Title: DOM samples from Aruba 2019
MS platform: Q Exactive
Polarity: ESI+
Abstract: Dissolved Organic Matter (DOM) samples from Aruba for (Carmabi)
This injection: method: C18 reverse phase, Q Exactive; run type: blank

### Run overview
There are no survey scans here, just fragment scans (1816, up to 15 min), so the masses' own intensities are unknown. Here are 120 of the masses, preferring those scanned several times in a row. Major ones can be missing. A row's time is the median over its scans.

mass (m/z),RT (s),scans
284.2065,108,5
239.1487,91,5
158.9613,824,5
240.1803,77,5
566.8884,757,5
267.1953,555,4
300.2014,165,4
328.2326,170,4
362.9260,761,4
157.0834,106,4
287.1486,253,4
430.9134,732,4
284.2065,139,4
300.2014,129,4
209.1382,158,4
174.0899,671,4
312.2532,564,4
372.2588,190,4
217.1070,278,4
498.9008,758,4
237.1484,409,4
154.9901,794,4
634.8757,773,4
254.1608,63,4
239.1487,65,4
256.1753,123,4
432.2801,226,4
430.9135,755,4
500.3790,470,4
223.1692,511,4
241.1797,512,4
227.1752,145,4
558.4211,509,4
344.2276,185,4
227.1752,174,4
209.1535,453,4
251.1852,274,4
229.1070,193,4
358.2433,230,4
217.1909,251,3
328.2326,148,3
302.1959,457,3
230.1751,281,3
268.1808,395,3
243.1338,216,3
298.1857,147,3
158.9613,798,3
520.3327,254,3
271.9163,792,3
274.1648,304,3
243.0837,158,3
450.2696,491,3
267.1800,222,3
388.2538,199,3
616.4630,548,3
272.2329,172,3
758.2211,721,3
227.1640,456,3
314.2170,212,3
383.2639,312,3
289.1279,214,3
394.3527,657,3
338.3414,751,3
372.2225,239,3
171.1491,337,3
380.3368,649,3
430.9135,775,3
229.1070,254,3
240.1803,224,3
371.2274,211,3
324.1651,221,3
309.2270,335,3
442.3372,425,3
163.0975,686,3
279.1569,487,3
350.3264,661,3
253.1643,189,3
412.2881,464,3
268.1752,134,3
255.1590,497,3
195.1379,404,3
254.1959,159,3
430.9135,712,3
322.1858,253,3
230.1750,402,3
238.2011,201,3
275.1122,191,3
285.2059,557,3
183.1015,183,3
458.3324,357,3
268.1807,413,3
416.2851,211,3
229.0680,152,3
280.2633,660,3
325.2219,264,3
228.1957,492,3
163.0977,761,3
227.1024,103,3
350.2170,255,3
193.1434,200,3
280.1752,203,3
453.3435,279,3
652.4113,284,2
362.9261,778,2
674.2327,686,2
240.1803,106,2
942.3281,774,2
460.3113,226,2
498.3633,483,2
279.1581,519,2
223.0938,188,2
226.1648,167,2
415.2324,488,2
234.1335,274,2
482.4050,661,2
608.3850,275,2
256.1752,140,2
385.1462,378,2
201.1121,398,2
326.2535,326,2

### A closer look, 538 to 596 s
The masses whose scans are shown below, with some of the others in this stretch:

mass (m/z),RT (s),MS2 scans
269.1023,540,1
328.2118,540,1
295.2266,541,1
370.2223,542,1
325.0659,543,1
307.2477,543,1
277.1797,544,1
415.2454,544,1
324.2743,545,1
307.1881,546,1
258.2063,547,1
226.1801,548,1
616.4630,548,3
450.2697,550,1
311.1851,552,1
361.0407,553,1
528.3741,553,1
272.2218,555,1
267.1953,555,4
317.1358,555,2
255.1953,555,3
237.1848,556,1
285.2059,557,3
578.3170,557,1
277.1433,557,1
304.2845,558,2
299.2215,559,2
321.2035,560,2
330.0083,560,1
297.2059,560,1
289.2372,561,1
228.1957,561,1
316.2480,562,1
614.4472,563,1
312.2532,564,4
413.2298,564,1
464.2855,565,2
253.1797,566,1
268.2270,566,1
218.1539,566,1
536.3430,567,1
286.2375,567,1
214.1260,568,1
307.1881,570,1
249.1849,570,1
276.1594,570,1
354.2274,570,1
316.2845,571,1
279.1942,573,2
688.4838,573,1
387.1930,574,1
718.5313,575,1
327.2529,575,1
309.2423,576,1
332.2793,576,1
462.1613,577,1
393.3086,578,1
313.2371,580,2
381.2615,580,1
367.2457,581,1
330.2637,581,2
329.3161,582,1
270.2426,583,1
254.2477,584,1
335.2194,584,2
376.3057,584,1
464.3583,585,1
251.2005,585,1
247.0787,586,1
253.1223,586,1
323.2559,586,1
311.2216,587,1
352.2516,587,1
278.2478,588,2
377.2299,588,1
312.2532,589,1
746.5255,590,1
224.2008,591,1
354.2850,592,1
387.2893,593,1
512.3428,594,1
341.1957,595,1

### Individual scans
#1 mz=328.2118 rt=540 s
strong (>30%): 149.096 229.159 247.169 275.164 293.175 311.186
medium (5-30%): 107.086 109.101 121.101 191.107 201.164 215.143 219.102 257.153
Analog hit: Isolactarorufin | CC1(C)CC2C(C1)C(C)(O)C13CC1(COC3=O)C2O | [M+NH4]+ | delta +44.0262 | +C2H4O. That gives C17H26O5 ([M+NH4]+). The link is tentative.
Peak formulas, by exact mass:
- m/z 311.186 C17H27O5+ loss of NH3
- m/z 293.175 C17H25O4+ loss of H2O + NH3
- m/z 275.164 C17H23O3+ loss of 2 H2O + NH3
- m/z 257.153 C17H21O2+
- m/z 247.169 C16H23O2+
- m/z 229.159 C16H21O+
- m/z 215.143 C15H19O+
- m/z 149.096 C10H13O+
- m/z 121.101 C9H13+
- m/z 107.086 C8H11+

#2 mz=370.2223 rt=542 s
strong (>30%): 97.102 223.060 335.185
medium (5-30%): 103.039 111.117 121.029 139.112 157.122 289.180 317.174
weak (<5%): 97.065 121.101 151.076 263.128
Ion C19H32NO6+, likely [M+NH4]+ of C19H28O6; structure open.
Peak formulas, by exact mass:
- m/z 335.185 C19H27O5+ loss of H2O + NH3
- m/z 289.180 C18H25O3+
- m/z 157.122 C9H17O2+
- m/z 139.112 C9H15O+
- m/z 121.101 C9H13+
- m/z 121.029 C7H5O2+
- m/z 111.117 C8H15+
- m/z 103.039 C4H7O3+
- m/z 97.102 C7H13+
- m/z 97.065 C6H9O+

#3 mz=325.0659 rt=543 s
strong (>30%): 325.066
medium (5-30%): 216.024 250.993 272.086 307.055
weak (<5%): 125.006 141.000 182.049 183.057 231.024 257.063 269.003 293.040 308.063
Ion C16H18ClO3S+, likely [M+H]+ of C16H17ClO3S; structure open.
Peak formulas, by exact mass:
- m/z 325.066 precursor
- m/z 308.063 C16H17ClO2S+•
- m/z 307.055 C16H16ClO2S+ loss of H2O
- m/z 293.040 C15H14ClO2S+ loss of CH4O
- m/z 272.086 C16H16O2S+•
- m/z 269.003 C12H10ClO3S+ loss of C4H8
- m/z 257.063 C15H13O2S+
- m/z 250.993 C12H8ClO2S+ loss of C4H10O
- m/z 231.024 C10H12ClO2S+ loss of C6H6O
- m/z 216.024 C12H8O2S+•
- m/z 183.057 C10H12ClO+
- m/z 141.000 C6H5O2S+
- m/z 125.006 C6H5OS+

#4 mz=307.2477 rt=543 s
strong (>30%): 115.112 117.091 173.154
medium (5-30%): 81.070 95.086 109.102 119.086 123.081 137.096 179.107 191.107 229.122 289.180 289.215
Ion C16H35O5+, likely [M+H]+ of C16H34O5; structure open. Class: Organooxygen compounds.
Peak formulas, by exact mass:
- m/z 173.154 C10H21O2+
- m/z 137.096 C9H13O+
- m/z 123.081 C8H11O+
- m/z 119.086 C9H11+
- m/z 117.091 C6H13O2+
- m/z 115.112 C7H15O+
- m/z 109.102 C8H13+
- m/z 95.086 C7H11+
- m/z 81.070 C6H9+
Possible structures for C16H34O5 [M+H]+ (probability):
- CCCCOCC(C)OCC(C)OCC(C)OCC(C)O 9%
- 2-[2-[2-(2-butoxypropoxy)propoxy]propoxy]propan-1-ol, CCCCOC(C)COC(C)COC(C)COC(C)CO 3%
- none of these 88%

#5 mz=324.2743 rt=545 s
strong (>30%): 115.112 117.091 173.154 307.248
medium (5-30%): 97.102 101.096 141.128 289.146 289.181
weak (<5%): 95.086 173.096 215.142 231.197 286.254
Comes out with scan 4, and together they fit one molecule, C16H34O5, as [M+H]+ there and [M+NH4]+ here. So this ion is probably C16H38NO5+.
Peak formulas, by exact mass:
- m/z 307.248 C16H35O5+ loss of NH3
- m/z 231.197 C13H27O3+
- m/z 173.154 C10H21O2+
- m/z 141.128 C9H17O+
- m/z 117.091 C6H13O2+
- m/z 115.112 C7H15O+
- m/z 101.096 C6H13O+
- m/z 97.102 C7H13+
Possible structures for C16H34O5 [M+NH4]+ (probability):
- CCCCOCC(C)OCC(C)OCC(C)OCC(C)O 45%
- 3-[3-[3-(3-butoxypropoxy)propoxy]propoxy]propan-1-ol, CCCCOCCCOCCCOCCCOCCCO 16%
- 2-[2-[2-(2-butoxypropoxy)propoxy]propoxy]propan-1-ol, CCCCOC(C)COC(C)COC(C)COC(C)CO 4%
- none of these 35%

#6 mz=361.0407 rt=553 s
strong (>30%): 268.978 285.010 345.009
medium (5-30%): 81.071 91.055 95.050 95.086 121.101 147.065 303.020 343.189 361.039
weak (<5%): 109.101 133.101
Candidate ion formulas, none certain: C10H15N2NaO9P+, score 0.70; C13H13O12+, score 0.29. The first would be C10H15N2O9P as [M+Na]+. If C10H15N2NaO9P+: fragments: 345.009 C9H11N2NaO9P+, 285.010 C4H11N2NaO9P+, 268.978 C3H7N2NaO9P+, 133.101 C10H13+, 121.101 C9H13+, 109.101 C8H13+, 95.086 C7H11+, 95.050 C6H7O+, 91.055 C7H7+, 81.071 C6H9+.

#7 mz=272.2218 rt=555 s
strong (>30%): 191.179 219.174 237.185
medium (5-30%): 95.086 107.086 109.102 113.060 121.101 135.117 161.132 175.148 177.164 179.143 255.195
Level 3: related to the [M+NH4]+ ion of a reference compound, CC(=CC1CCC(C)C2CCC3(C)OC123)C(=O)O, with +H4 (+4.0313 Da). That gives C15H26O3 ([M+NH4]+). The formula is firmer than the structure.
Peak formulas, by exact mass:
- m/z 237.185 C15H25O2+ loss of H2O + NH3
- m/z 219.174 C15H23O+ loss of 2 H2O + NH3
- m/z 191.179 C14H23+
- m/z 179.143 C12H19O+
- m/z 177.164 C13H21+
- m/z 175.148 C13H19+
- m/z 161.132 C12H17+
- m/z 135.117 C10H15+
- m/z 121.101 C9H13+
- m/z 109.102 C8H13+
- m/z 107.086 C8H11+
- m/z 95.086 C7H11+

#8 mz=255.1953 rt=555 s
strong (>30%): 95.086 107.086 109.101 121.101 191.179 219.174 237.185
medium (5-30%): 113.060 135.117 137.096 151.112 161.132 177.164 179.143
Comes out with scan 7, and the two masses fit one molecule, C15H26O3, as [M+NH4]+ there and [M+H]+ here. The ion is then C15H27O3+.
Peak formulas, by exact mass:
- m/z 237.185 C15H25O2+ loss of H2O
- m/z 219.174 C15H23O+ loss of 2 H2O
- m/z 191.179 C14H23+ loss of CH2O2 + H2O
- m/z 179.143 C12H19O+ loss of C3H8O2
- m/z 177.164 C13H21+ loss of C2H6O3
- m/z 161.132 C12H17+
- m/z 151.112 C10H15O+
- m/z 137.096 C9H13O+
- m/z 135.117 C10H15+
- m/z 121.101 C9H13+
- m/z 113.060 C6H9O2+
- m/z 109.101 C8H13+
- m/z 107.086 C8H11+
- m/z 95.086 C7H11+

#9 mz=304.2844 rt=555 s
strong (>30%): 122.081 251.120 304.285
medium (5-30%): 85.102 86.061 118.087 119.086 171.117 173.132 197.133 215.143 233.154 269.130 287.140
Ion formula probably C17H38NO3+.

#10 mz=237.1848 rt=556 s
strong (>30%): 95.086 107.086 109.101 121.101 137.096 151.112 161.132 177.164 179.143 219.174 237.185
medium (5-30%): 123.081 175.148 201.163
Comes out with scan 7, and together they fit one molecule, C15H26O3, as [M+NH4]+ there and [M+H-H2O]+ here. So this ion is probably C15H25O2+.
Peak formulas, by exact mass:
- m/z 237.185 precursor
- m/z 219.174 C15H23O+ loss of H2O
- m/z 201.163 C15H21+ loss of 2 H2O
- m/z 179.143 C12H19O+ loss of C3H6O
- m/z 177.164 C13H21+ loss of C2H4O2
- m/z 175.148 C13H19+ loss of C2H6O2
- m/z 161.132 C12H17+ loss of C3H8O2
- m/z 151.112 C10H15O+ loss of C5H10O
- m/z 137.096 C9H13O+
- m/z 123.081 C8H11O+
- m/z 121.101 C9H13+
- m/z 109.101 C8H13+
- m/z 107.086 C8H11+
- m/z 95.086 C7H11+

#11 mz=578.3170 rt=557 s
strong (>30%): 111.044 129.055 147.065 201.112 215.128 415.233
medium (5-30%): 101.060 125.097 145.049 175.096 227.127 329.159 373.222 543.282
Ion C27H48NO12+, likely [M+NH4]+ of C27H44O12; structure open. Class: Carboxylic acids and derivatives.
Peak formulas, by exact mass:
- m/z 543.282 C27H43O11+ loss of H2O + NH3
- m/z 415.233 C21H35O8+
- m/z 215.128 C11H19O4+
- m/z 201.112 C10H17O4+
- m/z 175.096 C8H15O4+
- m/z 147.065 C6H11O4+
- m/z 145.049 C6H9O4+
- m/z 129.055 C6H9O3+
- m/z 125.097 C8H13O+
- m/z 111.044 C6H7O2+
- m/z 101.060 C5H9O2+

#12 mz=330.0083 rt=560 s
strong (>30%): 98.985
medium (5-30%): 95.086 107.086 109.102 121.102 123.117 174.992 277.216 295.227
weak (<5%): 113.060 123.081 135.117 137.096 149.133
Fragments with one fitting formula: 123.117 C9H15+, 121.102 C9H13+, 109.102 C8H13+, 107.086 C8H11+, 95.086 C7H11+.

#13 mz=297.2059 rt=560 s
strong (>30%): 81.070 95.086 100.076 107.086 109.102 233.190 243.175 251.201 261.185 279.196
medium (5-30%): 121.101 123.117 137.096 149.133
Ion formula C17H29O4+; adduct and structure open.
Peak formulas, by exact mass:
- m/z 279.196 C17H27O3+ loss of H2O
- m/z 261.185 C17H25O2+ loss of 2 H2O
- m/z 251.201 C16H27O2+ loss of CH2O2
- m/z 243.175 C17H23O+ loss of 3 H2O
- m/z 233.190 C16H25O+ loss of CH2O2 + H2O
- m/z 149.133 C11H17+
- m/z 137.096 C9H13O+
- m/z 123.117 C9H15+
- m/z 121.101 C9H13+
- m/z 109.102 C8H13+
- m/z 107.086 C8H11+
- m/z 95.086 C7H11+
- m/z 81.070 C6H9+

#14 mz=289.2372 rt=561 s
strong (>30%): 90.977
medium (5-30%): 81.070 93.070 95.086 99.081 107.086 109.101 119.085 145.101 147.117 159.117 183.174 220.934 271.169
Ion formula probably C16H33O4+.
Peak formulas, by exact mass:
- m/z 183.174 C12H23O+
- m/z 147.117 C11H15+
- m/z 145.101 C11H13+
- m/z 119.085 C9H11+
- m/z 109.101 C8H13+
- m/z 107.086 C8H11+
- m/z 99.081 C6H11O+
- m/z 95.086 C7H11+
- m/z 93.070 C7H9+
- m/z 81.070 C6H9+

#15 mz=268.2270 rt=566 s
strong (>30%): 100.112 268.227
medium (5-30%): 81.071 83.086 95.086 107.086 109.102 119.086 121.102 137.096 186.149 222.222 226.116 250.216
Ion formula C16H30NO2+; adduct and structure open.
Peak formulas, by exact mass:
- m/z 268.227 precursor
- m/z 250.216 C16H28NO+ loss of H2O
- m/z 222.222 C15H28N+ loss of CH2O2
- m/z 186.149 C10H20NO2+ loss of C6H10
- m/z 137.096 C9H13O+
- m/z 121.102 C9H13+
- m/z 119.086 C9H11+
- m/z 109.102 C8H13+
- m/z 107.086 C8H11+
- m/z 100.112 C6H14N+
- m/z 95.086 C7H11+
- m/z 83.086 C6H11+
- m/z 81.071 C6H9+

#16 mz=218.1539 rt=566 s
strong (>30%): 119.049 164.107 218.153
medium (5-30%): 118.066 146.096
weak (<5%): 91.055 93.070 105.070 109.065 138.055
Ion C14H20NO+, likely [M+H]+ of C14H19NO; structure open. Class: Benzene and substituted derivatives.
Peak formulas, by exact mass:
- m/z 218.153 precursor
- m/z 164.107 C10H14NO+ loss of C4H6
- m/z 146.096 C10H12N+ loss of C4H8O
- m/z 119.049 C8H7O+ loss of C6H13N
- m/z 118.066 C8H8N+

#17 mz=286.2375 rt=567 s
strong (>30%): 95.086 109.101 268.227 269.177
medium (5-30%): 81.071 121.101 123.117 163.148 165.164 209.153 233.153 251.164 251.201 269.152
Ion formula probably C16H32NO3+.
Peak formulas, by exact mass:
- m/z 268.227 C16H30NO2+ loss of H2O
- m/z 251.201 C16H27O2+ loss of H2O + NH3
- m/z 209.153 C13H21O2+
- m/z 165.164 C12H21+
- m/z 123.117 C9H15+
- m/z 121.101 C9H13+
- m/z 109.101 C8H13+
- m/z 95.086 C7H11+
- m/z 81.071 C6H9+

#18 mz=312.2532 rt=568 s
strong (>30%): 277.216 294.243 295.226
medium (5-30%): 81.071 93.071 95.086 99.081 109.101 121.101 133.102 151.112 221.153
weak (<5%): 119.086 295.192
Ion formula C18H34NO3+; adduct and structure open.
Peak formulas, by exact mass:
- m/z 294.243 C18H32NO2+ loss of H2O
- m/z 277.216 C18H29O2+ loss of H2O + NH3
- m/z 151.112 C10H15O+
- m/z 133.102 C10H13+
- m/z 121.101 C9H13+
- m/z 119.086 C9H11+
- m/z 109.101 C8H13+
- m/z 99.081 C6H11O+
- m/z 95.086 C7H11+
- m/z 93.071 C7H9+
- m/z 81.071 C6H9+

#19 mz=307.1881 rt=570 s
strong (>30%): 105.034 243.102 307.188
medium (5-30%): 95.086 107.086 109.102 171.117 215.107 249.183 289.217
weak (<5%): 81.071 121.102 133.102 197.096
Ion formula C16H28NaO4+; adduct and structure open. This ion alone may not settle the call.
Peak formulas, by exact mass:
- m/z 307.188 precursor
- m/z 249.183 C14H26NaO2+ loss of C2H2O2
- m/z 171.117 C13H15+
- m/z 133.102 C10H13+
- m/z 121.102 C9H13+
- m/z 109.102 C8H13+
- m/z 107.086 C8H11+
- m/z 105.034 C7H5O+
- m/z 95.086 C7H11+
- m/z 81.071 C6H9+

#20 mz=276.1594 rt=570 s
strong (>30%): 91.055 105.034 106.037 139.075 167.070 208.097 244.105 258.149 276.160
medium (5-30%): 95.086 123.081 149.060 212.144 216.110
Ion formula C16H22NO3+; adduct and structure open.
Peak formulas, by exact mass:
- m/z 276.160 precursor
- m/z 258.149 C16H20NO2+ loss of H2O
- m/z 212.144 C15H18N+ loss of CH2O2 + H2O
- m/z 208.097 C11H14NO3+ loss of C5H8
- m/z 167.070 C9H11O3+
- m/z 149.060 C9H9O2+
- m/z 139.075 C8H11O2+
- m/z 123.081 C8H11O+
- m/z 105.034 C7H5O+
- m/z 95.086 C7H11+
- m/z 91.055 C7H7+

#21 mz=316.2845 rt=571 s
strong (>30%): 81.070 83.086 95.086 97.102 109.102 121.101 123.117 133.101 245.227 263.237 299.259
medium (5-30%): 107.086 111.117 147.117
Ion formula C18H38NO3+; adduct and structure open.
Peak formulas, by exact mass:
- m/z 299.259 C18H35O3+ loss of NH3
- m/z 263.237 C18H31O+ loss of 2 H2O + NH3
- m/z 245.227 C18H29+
- m/z 147.117 C11H15+
- m/z 133.101 C10H13+
- m/z 123.117 C9H15+
- m/z 121.101 C9H13+
- m/z 111.117 C8H15+
- m/z 109.102 C8H13+
- m/z 107.086 C8H11+
- m/z 97.102 C7H13+
- m/z 95.086 C7H11+
- m/z 83.086 C6H11+
- m/z 81.070 C6H9+

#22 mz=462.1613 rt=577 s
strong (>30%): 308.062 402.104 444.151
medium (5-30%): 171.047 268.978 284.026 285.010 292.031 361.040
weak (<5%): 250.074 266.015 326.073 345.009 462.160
Level 4: C19H28NO12+.
Peak formulas, by exact mass:
- m/z 462.160 precursor
- m/z 444.151 C19H26NO11+ loss of H2O
- m/z 402.104 C16H20NO11+ loss of C3H8O
- m/z 361.040 C13H13O12+
- m/z 308.062 C10H14NO10+
- m/z 292.031 C9H10NO10+
- m/z 285.010 C7H9O12+
- m/z 284.026 C7H10NO11+
- m/z 266.015 C7H8NO10+

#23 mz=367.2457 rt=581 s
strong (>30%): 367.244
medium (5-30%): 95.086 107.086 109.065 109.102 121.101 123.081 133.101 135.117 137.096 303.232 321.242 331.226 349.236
Ion formula probably C19H36NaO5+. This ion alone may not settle the call.
Peak formulas, by exact mass:
- m/z 367.244 precursor
- m/z 349.236 C19H34NaO4+ loss of H2O
- m/z 321.242 C18H34NaO3+ loss of CH2O2
- m/z 137.096 C9H13O+
- m/z 135.117 C10H15+
- m/z 133.101 C10H13+
- m/z 123.081 C8H11O+
- m/z 121.101 C9H13+
- m/z 109.102 C8H13+
- m/z 109.065 C7H9O+
- m/z 107.086 C8H11+
- m/z 95.086 C7H11+

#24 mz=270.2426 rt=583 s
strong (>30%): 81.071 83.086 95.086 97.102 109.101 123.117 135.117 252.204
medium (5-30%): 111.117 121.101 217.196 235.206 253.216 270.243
Ion formula C16H32NO2+; adduct and structure open.
Peak formulas, by exact mass:
- m/z 270.243 precursor
- m/z 235.206 C16H27O+ loss of H2O + NH3
- m/z 217.196 C16H25+ loss of 2 H2O + NH3
- m/z 135.117 C10H15+
- m/z 123.117 C9H15+
- m/z 121.101 C9H13+
- m/z 111.117 C8H15+
- m/z 109.101 C8H13+
- m/z 97.102 C7H13+
- m/z 95.086 C7H11+
- m/z 83.086 C6H11+
- m/z 81.071 C6H9+

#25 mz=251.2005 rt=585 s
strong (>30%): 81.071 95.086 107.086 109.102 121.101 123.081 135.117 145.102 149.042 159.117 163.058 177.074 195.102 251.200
Ion formula C16H27O2+; adduct and structure open.
Peak formulas, by exact mass:
- m/z 251.200 precursor
- m/z 135.117 C10H15+
- m/z 123.081 C8H11O+
- m/z 121.101 C9H13+
- m/z 109.102 C8H13+
- m/z 107.086 C8H11+
- m/z 95.086 C7H11+
- m/z 81.071 C6H9+

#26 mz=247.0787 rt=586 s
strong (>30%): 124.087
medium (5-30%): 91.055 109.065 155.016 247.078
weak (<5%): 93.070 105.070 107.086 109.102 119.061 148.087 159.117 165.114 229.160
Fragments with one fitting formula: 124.087 C6H10N3+, 109.065 C7H9O+, 91.055 C7H7+.

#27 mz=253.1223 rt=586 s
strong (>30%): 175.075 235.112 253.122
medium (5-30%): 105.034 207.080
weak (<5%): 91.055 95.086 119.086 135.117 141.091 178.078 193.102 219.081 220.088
Ion C17H17O2+, likely [M+H]+ of C17H16O2; structure open.
Peak formulas, by exact mass:
- m/z 253.122 precursor
- m/z 235.112 C17H15O+ loss of H2O
- m/z 207.080 C15H11O+ loss of C2H6O
- m/z 175.075 C11H11O2+ loss of C6H6
- m/z 105.034 C7H5O+

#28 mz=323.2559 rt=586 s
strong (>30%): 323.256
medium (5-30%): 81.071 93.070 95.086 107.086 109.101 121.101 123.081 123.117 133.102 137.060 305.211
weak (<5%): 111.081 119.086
Fragments with one fitting formula: 123.117 C9H15+, 123.081 C8H11O+, 121.101 C9H13+, 119.086 C9H11+, 111.081 C7H11O+, 109.101 C8H13+, 107.086 C8H11+, 95.086 C7H11+, 93.070 C7H9+. Candidate ion formulas, none certain: C18H36NaO3+, score 0.14.

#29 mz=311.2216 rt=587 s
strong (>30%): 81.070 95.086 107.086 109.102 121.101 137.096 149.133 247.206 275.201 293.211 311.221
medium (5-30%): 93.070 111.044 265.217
Ion formula C18H31O4+; adduct and structure open.
Peak formulas, by exact mass:
- m/z 311.221 precursor
- m/z 293.211 C18H29O3+ loss of H2O
- m/z 275.201 C18H27O2+ loss of 2 H2O
- m/z 265.217 C17H29O2+ loss of CH2O2
- m/z 247.206 C17H27O+ loss of CH2O2 + H2O
- m/z 149.133 C11H17+
- m/z 137.096 C9H13O+
- m/z 121.101 C9H13+
- m/z 111.044 C6H7O2+
- m/z 109.102 C8H13+
- m/z 107.086 C8H11+
- m/z 95.086 C7H11+
- m/z 93.070 C7H9+
- m/z 81.070 C6H9+

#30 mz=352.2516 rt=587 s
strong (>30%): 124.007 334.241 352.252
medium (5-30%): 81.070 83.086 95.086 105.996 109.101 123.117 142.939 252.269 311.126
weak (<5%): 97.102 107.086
Ion C17H38NO4S+, likely [M+H]+ of C17H37NO4S; structure open. Class: Organic sulfonic acids and derivatives.
Peak formulas, by exact mass:
- m/z 352.252 precursor
- m/z 334.241 C17H36NO3S+ loss of H2O
- m/z 252.269 C17H34N+
- m/z 124.007 C2H6NO3S+
- m/z 123.117 C9H15+
- m/z 109.101 C8H13+
- m/z 105.996 C2H4NO2S+
- m/z 97.102 C7H13+
- m/z 95.086 C7H11+
- m/z 83.086 C6H11+
- m/z 81.070 C6H9+

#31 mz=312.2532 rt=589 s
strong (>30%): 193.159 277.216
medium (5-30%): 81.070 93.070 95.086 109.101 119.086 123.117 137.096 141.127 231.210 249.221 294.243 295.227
Ion formula C18H34NO3+; adduct and structure open.
Peak formulas, by exact mass:
- m/z 295.227 C18H31O3+ loss of NH3
- m/z 294.243 C18H32NO2+ loss of H2O
- m/z 277.216 C18H29O2+ loss of H2O + NH3
- m/z 249.221 C17H29O+ loss of CH5NO2
- m/z 193.159 C13H21O+
- m/z 141.127 C9H17O+
- m/z 137.096 C9H13O+
- m/z 123.117 C9H15+
- m/z 119.086 C9H11+
- m/z 109.101 C8H13+
- m/z 95.086 C7H11+
- m/z 93.070 C7H9+
- m/z 81.070 C6H9+

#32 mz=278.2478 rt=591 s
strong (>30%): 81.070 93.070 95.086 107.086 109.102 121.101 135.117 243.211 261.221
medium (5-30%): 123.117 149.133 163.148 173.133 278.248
Ion formula C18H32NO+; adduct and structure open.
Peak formulas, by exact mass:
- m/z 278.248 precursor
- m/z 261.221 C18H29O+ loss of NH3
- m/z 243.211 C18H27+ loss of H2O + NH3
- m/z 163.148 C12H19+
- m/z 149.133 C11H17+
- m/z 135.117 C10H15+
- m/z 123.117 C9H15+
- m/z 121.101 C9H13+
- m/z 109.102 C8H13+
- m/z 107.086 C8H11+
- m/z 95.086 C7H11+
- m/z 93.070 C7H9+
- m/z 81.070 C6H9+

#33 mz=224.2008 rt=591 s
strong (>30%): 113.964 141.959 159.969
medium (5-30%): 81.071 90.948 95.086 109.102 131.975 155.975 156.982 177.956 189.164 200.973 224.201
Ion formula probably C14H26NO+. Much of the strong signal is not assigned to this ion.

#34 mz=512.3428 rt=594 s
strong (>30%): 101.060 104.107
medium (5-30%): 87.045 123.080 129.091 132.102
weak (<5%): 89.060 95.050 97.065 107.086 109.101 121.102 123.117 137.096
Candidate ion formulas, none certain: C24H50NO10+, score 0.78. If C24H50NO10+: assigned product ions: 129.091 C7H13O2+, 123.080 C8H11O+, 101.060 C5H9O2+, 89.060 C4H9O2+, 87.045 C4H7O2+.

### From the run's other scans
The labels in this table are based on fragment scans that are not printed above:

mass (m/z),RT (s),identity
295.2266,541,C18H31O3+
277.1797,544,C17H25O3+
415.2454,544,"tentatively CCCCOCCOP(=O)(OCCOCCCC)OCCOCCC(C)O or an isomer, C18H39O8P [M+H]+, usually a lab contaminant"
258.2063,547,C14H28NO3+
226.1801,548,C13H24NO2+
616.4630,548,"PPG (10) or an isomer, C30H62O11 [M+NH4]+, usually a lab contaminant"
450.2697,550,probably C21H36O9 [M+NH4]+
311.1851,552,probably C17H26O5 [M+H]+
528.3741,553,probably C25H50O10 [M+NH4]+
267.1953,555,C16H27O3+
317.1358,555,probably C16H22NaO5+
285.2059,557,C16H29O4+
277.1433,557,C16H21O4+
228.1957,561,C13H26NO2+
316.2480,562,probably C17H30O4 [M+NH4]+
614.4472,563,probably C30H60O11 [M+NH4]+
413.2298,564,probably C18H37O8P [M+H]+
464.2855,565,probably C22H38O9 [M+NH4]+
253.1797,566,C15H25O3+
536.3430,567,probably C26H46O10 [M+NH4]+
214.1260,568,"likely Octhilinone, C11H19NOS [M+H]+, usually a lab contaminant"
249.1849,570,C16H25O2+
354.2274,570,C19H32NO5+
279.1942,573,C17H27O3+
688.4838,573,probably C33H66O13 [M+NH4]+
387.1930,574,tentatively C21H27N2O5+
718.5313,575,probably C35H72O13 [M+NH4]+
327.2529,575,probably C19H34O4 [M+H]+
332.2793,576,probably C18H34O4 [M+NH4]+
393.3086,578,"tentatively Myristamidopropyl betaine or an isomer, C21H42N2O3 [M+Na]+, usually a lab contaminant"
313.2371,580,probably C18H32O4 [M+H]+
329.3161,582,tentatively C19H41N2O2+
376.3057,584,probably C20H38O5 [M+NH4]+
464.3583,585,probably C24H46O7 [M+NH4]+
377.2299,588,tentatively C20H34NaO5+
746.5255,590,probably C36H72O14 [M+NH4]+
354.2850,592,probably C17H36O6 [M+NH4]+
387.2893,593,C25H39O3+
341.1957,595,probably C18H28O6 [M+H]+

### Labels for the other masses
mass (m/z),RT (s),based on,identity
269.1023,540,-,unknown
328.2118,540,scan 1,probably C17H26O5 [M+NH4]+
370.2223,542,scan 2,probably C19H28O6 [M+NH4]+
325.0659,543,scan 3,probably C16H17ClO3S [M+H]+
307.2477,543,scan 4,probably C16H34O5 [M+H]+
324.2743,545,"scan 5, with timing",probably [M+NH4]+ of the molecule that gives 307.2477 (C16H34O5)
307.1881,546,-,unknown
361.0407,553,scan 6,unknown
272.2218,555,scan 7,probably C15H26O3 [M+NH4]+
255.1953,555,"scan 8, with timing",probably [M+H]+ of the molecule that gives 272.2218 (C15H26O3)
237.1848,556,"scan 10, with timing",probably [M+H-H2O]+ of the molecule that gives 272.2218 (C15H26O3)
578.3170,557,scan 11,probably C27H44O12 [M+NH4]+
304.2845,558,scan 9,tentatively C17H38NO3+
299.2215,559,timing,probably [M+H]+ of the molecule that gives 316.2480 (C17H30O4)
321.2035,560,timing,probably [M+Na]+ of the molecule that gives 316.2480 (C17H30O4)
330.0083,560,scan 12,unknown
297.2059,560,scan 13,C17H29O4+
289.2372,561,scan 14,tentatively C16H33O4+
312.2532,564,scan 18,C18H34NO3+
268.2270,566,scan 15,C16H30NO2+
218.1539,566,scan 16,probably C14H19NO [M+H]+
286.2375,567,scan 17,tentatively C16H32NO3+
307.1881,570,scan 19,probably C16H28NaO4+
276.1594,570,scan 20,C16H22NO3+
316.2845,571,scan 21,C18H38NO3+
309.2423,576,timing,probably [M+H-H2O]+ of the molecule that gives 327.2529 (C19H34O4)
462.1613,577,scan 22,C19H28NO12+
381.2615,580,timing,probably [M+Na]+ of the molecule that gives 376.3057 (C20H38O5)
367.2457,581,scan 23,tentatively C19H36NaO5+
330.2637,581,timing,probably [M+NH4]+ of the molecule that gives 313.2371 (C18H32O4)
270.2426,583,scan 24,C16H32NO2+
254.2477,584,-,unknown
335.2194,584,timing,probably [M+Na]+ of the molecule that gives 313.2371 (C18H32O4)
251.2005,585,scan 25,C16H27O2+
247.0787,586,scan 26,unknown
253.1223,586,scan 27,probably C17H16O2 [M+H]+
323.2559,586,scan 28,unknown
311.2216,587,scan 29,C18H31O4+
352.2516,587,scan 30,probably C17H37NO4S [M+H]+
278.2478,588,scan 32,C18H32NO+
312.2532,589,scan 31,C18H34NO3+
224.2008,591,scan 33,tentatively C14H26NO+ (the spectrum may be mixed)
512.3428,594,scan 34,unknown

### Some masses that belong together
- At 543 s, 2 masses probably come from one molecule, C16H34O5: 307.2477 [M+H]+ and 324.2743 [M+NH4]+.
- At 555 s, 3 masses probably come from one molecule, C15H26O3: 272.2218 [M+NH4]+, 255.1953 [M+H]+ and 237.1848 [M+H-H2O]+.
- At 562 s, 3 masses probably come from one molecule, C17H30O4: 316.2480 [M+NH4]+, 299.2215 [M+H]+ and 321.2035 [M+Na]+.
- At 575 s, 2 masses probably come from one molecule, C19H34O4: 327.2529 [M+H]+ and 309.2423 [M+H-H2O]+.
- At 580 s, 3 masses probably come from one molecule, C18H32O4: 313.2371 [M+H]+, 335.2194 [M+Na]+ and 330.2637 [M+NH4]+.
- At 584 s, 2 masses probably come from one molecule, C20H38O5: 376.3057 [M+NH4]+ and 381.2615 [M+Na]+.